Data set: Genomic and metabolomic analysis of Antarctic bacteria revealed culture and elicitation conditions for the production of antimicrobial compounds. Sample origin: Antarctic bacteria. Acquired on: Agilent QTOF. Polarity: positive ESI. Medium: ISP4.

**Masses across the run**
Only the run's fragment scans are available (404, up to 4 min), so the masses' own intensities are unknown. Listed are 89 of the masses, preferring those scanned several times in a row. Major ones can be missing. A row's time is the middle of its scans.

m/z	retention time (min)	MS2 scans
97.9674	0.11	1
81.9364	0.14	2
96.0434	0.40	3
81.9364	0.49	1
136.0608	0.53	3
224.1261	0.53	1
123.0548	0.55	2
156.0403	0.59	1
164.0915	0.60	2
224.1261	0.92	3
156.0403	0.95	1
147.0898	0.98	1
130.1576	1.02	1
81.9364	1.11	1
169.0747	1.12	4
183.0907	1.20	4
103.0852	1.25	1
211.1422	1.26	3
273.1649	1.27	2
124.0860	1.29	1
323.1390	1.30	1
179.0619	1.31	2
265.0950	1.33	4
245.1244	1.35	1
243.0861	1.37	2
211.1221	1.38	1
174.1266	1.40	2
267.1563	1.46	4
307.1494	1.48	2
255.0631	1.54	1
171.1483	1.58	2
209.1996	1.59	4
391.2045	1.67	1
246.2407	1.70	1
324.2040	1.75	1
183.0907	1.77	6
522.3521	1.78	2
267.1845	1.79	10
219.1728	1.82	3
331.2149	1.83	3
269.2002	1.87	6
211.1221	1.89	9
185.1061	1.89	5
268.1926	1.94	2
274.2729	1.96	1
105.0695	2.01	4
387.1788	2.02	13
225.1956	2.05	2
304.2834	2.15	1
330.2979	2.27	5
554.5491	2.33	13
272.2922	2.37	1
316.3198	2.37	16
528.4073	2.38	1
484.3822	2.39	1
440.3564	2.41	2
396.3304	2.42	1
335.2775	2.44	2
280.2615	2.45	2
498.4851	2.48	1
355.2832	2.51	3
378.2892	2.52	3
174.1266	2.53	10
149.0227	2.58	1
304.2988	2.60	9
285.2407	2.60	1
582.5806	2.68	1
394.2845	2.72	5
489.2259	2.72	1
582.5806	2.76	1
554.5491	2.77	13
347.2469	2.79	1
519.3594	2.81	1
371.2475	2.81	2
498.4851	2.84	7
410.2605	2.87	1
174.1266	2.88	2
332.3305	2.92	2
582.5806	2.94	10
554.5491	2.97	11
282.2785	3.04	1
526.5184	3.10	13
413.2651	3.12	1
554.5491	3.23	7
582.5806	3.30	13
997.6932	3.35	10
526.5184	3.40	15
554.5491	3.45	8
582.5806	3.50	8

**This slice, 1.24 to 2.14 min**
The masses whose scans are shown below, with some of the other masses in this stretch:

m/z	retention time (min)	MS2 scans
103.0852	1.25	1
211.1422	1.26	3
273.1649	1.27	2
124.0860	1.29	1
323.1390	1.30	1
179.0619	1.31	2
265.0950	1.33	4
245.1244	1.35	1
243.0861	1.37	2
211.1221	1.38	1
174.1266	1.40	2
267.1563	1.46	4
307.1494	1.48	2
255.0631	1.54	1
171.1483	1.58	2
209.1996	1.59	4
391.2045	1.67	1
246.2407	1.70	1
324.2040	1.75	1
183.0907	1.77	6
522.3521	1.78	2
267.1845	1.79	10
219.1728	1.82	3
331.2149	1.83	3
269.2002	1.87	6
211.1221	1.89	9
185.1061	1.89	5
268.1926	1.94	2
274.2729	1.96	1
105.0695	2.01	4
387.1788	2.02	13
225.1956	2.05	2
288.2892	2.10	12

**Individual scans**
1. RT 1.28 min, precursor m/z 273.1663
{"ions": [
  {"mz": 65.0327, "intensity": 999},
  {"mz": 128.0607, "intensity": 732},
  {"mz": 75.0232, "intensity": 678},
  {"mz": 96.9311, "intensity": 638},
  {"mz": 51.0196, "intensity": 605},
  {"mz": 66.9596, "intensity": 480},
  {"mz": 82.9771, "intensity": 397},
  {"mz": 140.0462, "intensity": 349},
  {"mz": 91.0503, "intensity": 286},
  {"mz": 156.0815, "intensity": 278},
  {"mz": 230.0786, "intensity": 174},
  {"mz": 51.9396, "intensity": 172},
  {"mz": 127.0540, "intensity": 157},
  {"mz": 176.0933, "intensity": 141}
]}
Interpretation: Small ions: 127.0540 C10H7+. No confident formula. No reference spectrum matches.

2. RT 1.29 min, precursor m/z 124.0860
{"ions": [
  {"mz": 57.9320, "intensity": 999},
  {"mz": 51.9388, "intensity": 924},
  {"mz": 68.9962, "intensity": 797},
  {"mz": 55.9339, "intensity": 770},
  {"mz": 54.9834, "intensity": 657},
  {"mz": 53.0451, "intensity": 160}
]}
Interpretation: Likely inorganic or metal-containing ion. Confidence 0.80.

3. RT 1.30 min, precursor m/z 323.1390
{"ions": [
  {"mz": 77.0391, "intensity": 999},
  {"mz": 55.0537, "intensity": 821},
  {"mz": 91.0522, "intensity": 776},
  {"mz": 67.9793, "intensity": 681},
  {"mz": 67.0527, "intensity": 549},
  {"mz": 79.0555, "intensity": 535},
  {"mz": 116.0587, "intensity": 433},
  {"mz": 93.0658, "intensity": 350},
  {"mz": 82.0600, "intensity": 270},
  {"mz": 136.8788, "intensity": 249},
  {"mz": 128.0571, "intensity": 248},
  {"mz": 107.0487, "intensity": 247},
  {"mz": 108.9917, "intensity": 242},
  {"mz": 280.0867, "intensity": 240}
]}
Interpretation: Small ions: 79.0555 C6H7+, 77.0391 C6H5+, 55.0537 C4H7+. No confident formula. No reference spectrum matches.

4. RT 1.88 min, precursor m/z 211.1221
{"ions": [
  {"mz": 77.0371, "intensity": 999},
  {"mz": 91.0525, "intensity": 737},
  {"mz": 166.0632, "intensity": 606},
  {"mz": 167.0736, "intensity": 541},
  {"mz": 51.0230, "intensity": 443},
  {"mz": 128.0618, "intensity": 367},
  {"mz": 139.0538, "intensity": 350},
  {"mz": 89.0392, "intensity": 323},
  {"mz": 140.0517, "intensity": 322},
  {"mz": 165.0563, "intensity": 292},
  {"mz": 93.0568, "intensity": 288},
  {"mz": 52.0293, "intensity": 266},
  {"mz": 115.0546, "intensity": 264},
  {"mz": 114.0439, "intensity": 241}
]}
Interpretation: Likely formula C14H14N2 ([M+H]+, ion C14H15N2+). Confidence 0.87.
Ranked candidates for C14H14N2 [M+H]+: N,N-diphenylaziridin-1-amine, c1ccc(N(c2ccccc2)N2CC2)cc1, p=7%; 2-ethenyl-1,1-diphenylhydrazine, C=CNN(c1ccccc1)c1ccccc1, p=5%; not listed, p=88%
Peak assignments: 51.0230 = C4H3+; 77.0371 = C6H5+; 89.0392 = C7H5+; 91.0525 = C7H7+; 115.0546 = C9H7+; 139.0538 = C11H7+; 166.0632 = C12H8N+

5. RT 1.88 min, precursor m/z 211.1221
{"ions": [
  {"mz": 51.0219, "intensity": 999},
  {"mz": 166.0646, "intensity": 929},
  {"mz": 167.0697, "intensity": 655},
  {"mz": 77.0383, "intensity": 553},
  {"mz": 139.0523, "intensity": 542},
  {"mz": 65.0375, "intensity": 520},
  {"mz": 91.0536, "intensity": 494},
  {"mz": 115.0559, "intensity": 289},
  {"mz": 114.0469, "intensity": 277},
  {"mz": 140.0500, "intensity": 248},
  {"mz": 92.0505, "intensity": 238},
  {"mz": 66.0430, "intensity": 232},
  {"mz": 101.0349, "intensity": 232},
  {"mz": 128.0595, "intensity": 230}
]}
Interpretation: Likely formula C14H14N2 ([M+H]+, ion C14H15N2+). Confidence 0.87.
Ranked candidates for C14H14N2 [M+H]+: N,N-diphenylaziridin-1-amine, c1ccc(N(c2ccccc2)N2CC2)cc1, p=7%; 2-ethenyl-1,1-diphenylhydrazine, C=CNN(c1ccccc1)c1ccccc1, p=5%; not listed, p=88%
Peak assignments: 51.0219 = C4H3+; 65.0375 = C5H5+; 77.0383 = C6H5+; 91.0536 = C7H7+; 92.0505 = C6H6N+; 139.0523 = C11H7+; 140.0500 = C10H6N+; 166.0646 = C12H8N+

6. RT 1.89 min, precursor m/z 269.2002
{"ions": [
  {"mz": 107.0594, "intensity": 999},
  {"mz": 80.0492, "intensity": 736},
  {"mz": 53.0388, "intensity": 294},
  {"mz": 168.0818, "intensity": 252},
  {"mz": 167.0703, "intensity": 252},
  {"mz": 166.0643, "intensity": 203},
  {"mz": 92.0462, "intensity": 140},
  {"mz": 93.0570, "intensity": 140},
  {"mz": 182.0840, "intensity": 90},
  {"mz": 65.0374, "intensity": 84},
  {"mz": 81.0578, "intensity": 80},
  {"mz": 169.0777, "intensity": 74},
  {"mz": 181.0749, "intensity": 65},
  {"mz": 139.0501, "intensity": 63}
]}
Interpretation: [M+H]+ of C18H24N2, probably 6PPD, CC(C)CC(C)Nc1ccc(Nc2ccccc2)cc1. Confidence 0.86. Class: Organonitrogen compounds.
Ranked candidates for C18H24N2 [M+H]+: 6PPD, CC(C)CC(C)Nc1ccc(Nc2ccccc2)cc1, p=86%; 4-N-hexan-2-yl-1-N-phenylbenzene-1,4-diamine, CCCCC(C)Nc1ccc(Nc2ccccc2)cc1, p=4%; not listed, p=10%
Peak assignments: 53.0388 = C4H5+; 65.0374 = C5H5+; 80.0492 = C5H6N+; 107.0594 = C6H7N2+; 168.0818 = C12H10N+

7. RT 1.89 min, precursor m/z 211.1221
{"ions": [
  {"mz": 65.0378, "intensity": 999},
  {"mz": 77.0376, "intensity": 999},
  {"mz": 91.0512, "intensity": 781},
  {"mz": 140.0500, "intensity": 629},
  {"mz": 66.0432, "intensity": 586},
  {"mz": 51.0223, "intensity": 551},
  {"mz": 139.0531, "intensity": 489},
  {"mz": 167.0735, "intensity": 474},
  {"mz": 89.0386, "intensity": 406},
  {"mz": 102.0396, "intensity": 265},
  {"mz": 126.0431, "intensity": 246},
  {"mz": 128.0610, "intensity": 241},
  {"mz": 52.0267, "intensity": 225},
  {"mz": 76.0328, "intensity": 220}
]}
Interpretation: Likely formula C14H14N2 ([M+H]+, ion C14H15N2+). Confidence 0.86.
Ranked candidates for C14H14N2 [M+H]+: N,N-diphenylaziridin-1-amine, c1ccc(N(c2ccccc2)N2CC2)cc1, p=7%; 2-ethenyl-1,1-diphenylhydrazine, C=CNN(c1ccccc1)c1ccccc1, p=5%; not listed, p=88%
Peak assignments: 51.0223 = C4H3+; 65.0378 = C5H5+; 77.0376 = C6H5+; 89.0386 = C7H5+; 139.0531 = C11H7+; 140.0500 = C10H6N+

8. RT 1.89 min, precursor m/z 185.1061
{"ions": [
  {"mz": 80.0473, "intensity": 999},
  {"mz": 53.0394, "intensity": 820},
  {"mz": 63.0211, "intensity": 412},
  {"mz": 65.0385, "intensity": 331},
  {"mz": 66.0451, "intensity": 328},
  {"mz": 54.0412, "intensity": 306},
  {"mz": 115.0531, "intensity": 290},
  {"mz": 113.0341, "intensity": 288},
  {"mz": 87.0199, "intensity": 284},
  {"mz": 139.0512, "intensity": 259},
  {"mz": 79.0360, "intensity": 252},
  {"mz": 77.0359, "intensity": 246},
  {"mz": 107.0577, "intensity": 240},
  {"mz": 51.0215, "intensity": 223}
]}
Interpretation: Likely formula C12H12N2 ([M+H]+, ion C12H13N2+). Much of the strong signal is not assigned to this ion.

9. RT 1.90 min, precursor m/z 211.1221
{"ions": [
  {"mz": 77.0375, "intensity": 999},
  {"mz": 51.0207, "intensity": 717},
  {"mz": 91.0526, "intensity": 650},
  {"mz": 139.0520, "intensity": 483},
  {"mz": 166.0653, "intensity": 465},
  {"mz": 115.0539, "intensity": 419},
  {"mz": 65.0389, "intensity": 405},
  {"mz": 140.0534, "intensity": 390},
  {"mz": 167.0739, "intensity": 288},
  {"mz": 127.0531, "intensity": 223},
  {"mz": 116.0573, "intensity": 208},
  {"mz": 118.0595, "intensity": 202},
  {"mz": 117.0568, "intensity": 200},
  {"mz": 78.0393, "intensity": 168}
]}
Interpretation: Likely formula C14H14N2 ([M+H]+, ion C14H15N2+). Confidence 0.87.
Ranked candidates for C14H14N2 [M+H]+: N,N-diphenylaziridin-1-amine, c1ccc(N(c2ccccc2)N2CC2)cc1, p=7%; 2-ethenyl-1,1-diphenylhydrazine, C=CNN(c1ccccc1)c1ccccc1, p=5%; not listed, p=88%
Peak assignments: 65.0389 = C5H5+; 77.0375 = C6H5+; 91.0526 = C7H7+; 115.0539 = C9H7+; 127.0531 = C10H7+; 166.0653 = C12H8N+

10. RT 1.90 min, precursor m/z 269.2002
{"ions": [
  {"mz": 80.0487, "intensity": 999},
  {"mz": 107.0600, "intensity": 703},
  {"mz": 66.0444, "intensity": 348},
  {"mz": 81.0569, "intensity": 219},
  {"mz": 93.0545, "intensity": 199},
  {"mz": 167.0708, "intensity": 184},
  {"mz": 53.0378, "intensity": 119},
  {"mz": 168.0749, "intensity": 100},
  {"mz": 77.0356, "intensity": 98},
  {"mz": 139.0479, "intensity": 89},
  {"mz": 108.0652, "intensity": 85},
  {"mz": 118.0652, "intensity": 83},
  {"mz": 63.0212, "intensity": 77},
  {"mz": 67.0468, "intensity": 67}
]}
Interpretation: [M+H]+ of C18H24N2, probably 6PPD, CC(C)CC(C)Nc1ccc(Nc2ccccc2)cc1. Confidence 0.87. Class: Organonitrogen compounds.
Ranked candidates for C18H24N2 [M+H]+: 6PPD, CC(C)CC(C)Nc1ccc(Nc2ccccc2)cc1, p=87%; 4-N-hexan-2-yl-1-N-phenylbenzene-1,4-diamine, CCCCC(C)Nc1ccc(Nc2ccccc2)cc1, p=4%; not listed, p=9%
Peak assignments: 53.0378 = C4H5+; 63.0212 = C5H3+; 80.0487 = C5H6N+; 107.0600 = C6H7N2+; 118.0652 = C8H8N+

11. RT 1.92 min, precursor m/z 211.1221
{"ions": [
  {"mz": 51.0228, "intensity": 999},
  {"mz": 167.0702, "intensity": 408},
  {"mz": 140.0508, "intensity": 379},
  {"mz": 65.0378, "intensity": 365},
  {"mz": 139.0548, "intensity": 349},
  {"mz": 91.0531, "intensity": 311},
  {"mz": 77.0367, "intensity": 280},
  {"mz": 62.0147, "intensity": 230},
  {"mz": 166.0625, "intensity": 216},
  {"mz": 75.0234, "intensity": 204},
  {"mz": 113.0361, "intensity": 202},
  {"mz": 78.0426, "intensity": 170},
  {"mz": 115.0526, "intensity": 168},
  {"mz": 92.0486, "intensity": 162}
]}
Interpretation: Likely formula C14H14N2 ([M+H]+, ion C14H15N2+). Confidence 0.86.
Ranked candidates for C14H14N2 [M+H]+: N,N-diphenylaziridin-1-amine, c1ccc(N(c2ccccc2)N2CC2)cc1, p=7%; 2-ethenyl-1,1-diphenylhydrazine, C=CNN(c1ccccc1)c1ccccc1, p=5%; not listed, p=88%
Peak assignments: 51.0228 = C4H3+; 65.0378 = C5H5+; 91.0531 = C7H7+; 92.0486 = C6H6N+; 115.0526 = C9H7+; 139.0548 = C11H7+

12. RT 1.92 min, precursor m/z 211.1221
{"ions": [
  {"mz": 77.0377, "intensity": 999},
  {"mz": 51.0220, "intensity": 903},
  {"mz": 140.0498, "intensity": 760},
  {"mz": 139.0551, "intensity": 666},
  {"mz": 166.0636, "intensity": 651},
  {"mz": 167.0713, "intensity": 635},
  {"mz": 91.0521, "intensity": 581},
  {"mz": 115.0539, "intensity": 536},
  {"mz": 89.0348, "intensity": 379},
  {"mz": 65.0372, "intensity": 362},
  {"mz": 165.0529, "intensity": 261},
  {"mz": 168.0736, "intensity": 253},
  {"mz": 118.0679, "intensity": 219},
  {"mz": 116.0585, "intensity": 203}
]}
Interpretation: Likely formula C14H14N2 ([M+H]+, ion C14H15N2+). Confidence 0.87.
Ranked candidates for C14H14N2 [M+H]+: N,N-diphenylaziridin-1-amine, c1ccc(N(c2ccccc2)N2CC2)cc1, p=7%; 2-ethenyl-1,1-diphenylhydrazine, C=CNN(c1ccccc1)c1ccccc1, p=5%; not listed, p=88%
Peak assignments: 51.0220 = C4H3+; 65.0372 = C5H5+; 77.0377 = C6H5+; 115.0539 = C9H7+; 139.0551 = C11H7+; 140.0498 = C10H6N+; 166.0636 = C12H8N+

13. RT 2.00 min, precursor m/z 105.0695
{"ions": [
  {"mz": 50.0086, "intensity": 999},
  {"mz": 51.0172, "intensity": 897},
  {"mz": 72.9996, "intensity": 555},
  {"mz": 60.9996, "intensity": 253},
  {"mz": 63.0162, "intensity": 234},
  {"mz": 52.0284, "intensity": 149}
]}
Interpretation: The ion is C8H9+. Much of the strong signal is not assigned to this ion.

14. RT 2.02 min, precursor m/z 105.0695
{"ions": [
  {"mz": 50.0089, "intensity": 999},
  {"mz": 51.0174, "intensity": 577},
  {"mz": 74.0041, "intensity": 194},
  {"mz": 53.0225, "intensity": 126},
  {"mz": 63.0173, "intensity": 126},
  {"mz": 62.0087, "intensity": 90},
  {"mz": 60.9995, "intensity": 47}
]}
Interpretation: The ion is C8H9+. Much of the strong signal is not assigned to this ion.

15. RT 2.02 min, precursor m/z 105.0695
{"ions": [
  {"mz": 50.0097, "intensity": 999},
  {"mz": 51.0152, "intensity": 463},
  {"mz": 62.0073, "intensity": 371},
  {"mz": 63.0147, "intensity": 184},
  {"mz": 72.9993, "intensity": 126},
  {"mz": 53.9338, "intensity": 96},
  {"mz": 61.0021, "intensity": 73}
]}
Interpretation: The ion is C8H9+. Much of the strong signal is not assigned to this ion.

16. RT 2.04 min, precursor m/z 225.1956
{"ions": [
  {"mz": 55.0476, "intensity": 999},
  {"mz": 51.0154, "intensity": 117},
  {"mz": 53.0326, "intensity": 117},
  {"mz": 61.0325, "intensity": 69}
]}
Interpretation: The ion is C13H25N2O+. A better scan would help confirm this. Much of the strong signal is not assigned to this ion.

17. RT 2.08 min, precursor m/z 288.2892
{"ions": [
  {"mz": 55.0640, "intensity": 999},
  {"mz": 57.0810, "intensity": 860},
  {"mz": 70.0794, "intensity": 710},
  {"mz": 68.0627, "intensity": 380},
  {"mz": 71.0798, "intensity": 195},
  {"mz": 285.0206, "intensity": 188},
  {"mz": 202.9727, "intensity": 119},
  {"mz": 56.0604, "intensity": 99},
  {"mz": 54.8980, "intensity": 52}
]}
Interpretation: Best ion formula, uncertain: C17H38NO2+. A better scan would help confirm this. Much of the strong signal is not assigned to this ion.

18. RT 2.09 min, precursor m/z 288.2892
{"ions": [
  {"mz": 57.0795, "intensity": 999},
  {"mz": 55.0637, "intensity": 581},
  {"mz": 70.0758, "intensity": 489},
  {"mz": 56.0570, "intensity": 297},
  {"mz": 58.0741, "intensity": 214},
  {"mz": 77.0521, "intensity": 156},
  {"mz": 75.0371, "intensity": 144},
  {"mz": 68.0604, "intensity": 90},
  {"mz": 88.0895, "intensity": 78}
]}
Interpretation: Best ion formula, uncertain: C17H38NO2+. A better scan would help confirm this. Much of the strong signal is not assigned to this ion.

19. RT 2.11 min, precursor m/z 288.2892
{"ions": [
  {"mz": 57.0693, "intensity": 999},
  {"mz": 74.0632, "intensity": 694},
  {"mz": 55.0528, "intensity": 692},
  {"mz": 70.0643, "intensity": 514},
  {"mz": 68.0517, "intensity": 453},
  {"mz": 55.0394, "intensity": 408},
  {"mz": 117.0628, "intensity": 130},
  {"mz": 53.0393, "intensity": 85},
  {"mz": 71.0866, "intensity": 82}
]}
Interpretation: Best ion formula, uncertain: C17H38NO2+. Confidence 0.78.
Ranked candidates for C17H34O2 [M+NH4]+: Isopropyl myristate, CCCCCCCCCCCCCC(=O)OC(C)C, p=14%; 7-Methyloctyl octanoate, CCCCCCCC(=O)OCCCCCCC(C)C, p=6%; Nonyl octanoate, CCCCCCCCCOC(=O)CCCCCCC, p=5%; octyl 7-methyloctanoate, CCCCCCCCOC(=O)CCCCCC(C)C, p=5%; not listed, p=70%
Peak assignments: 53.0393 = C4H5+; 55.0528 = C4H7+; 57.0693 = C4H9+; 70.0643 = C4H8N+; 71.0866 = C5H11+

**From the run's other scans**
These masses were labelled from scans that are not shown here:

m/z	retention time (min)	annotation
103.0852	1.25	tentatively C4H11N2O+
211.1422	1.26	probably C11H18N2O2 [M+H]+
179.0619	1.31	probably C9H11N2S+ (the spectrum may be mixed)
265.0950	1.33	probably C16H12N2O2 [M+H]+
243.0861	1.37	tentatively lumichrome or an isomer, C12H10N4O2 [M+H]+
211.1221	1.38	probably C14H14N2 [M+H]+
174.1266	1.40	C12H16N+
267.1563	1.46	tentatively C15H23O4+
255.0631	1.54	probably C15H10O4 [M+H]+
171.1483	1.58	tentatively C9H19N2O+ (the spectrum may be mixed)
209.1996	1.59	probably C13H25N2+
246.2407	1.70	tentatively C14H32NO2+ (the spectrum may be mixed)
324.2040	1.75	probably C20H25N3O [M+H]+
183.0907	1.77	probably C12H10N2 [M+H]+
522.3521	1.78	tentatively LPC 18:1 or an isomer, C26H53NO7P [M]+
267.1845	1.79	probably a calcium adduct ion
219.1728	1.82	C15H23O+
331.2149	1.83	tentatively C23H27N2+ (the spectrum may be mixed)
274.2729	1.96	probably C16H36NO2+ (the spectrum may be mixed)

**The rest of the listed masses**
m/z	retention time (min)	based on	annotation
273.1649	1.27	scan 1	no label
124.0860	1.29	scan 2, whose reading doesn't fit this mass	no label
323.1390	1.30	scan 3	no label
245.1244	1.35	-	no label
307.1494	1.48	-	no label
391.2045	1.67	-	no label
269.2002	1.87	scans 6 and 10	likely 6PPD, C18H24N2 [M+H]+, usually a lab contaminant
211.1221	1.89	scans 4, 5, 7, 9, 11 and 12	probably C14H14N2 [M+H]+
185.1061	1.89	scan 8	probably C12H12N2 [M+H]+ (the spectrum may be mixed)
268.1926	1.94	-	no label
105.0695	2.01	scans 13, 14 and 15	probably C8H9+ (the spectrum may be mixed)
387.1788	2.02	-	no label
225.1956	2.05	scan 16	probably C13H25N2O+ (the spectrum may be mixed)
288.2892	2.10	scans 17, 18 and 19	tentatively C17H38NO2+ (the spectrum may be mixed)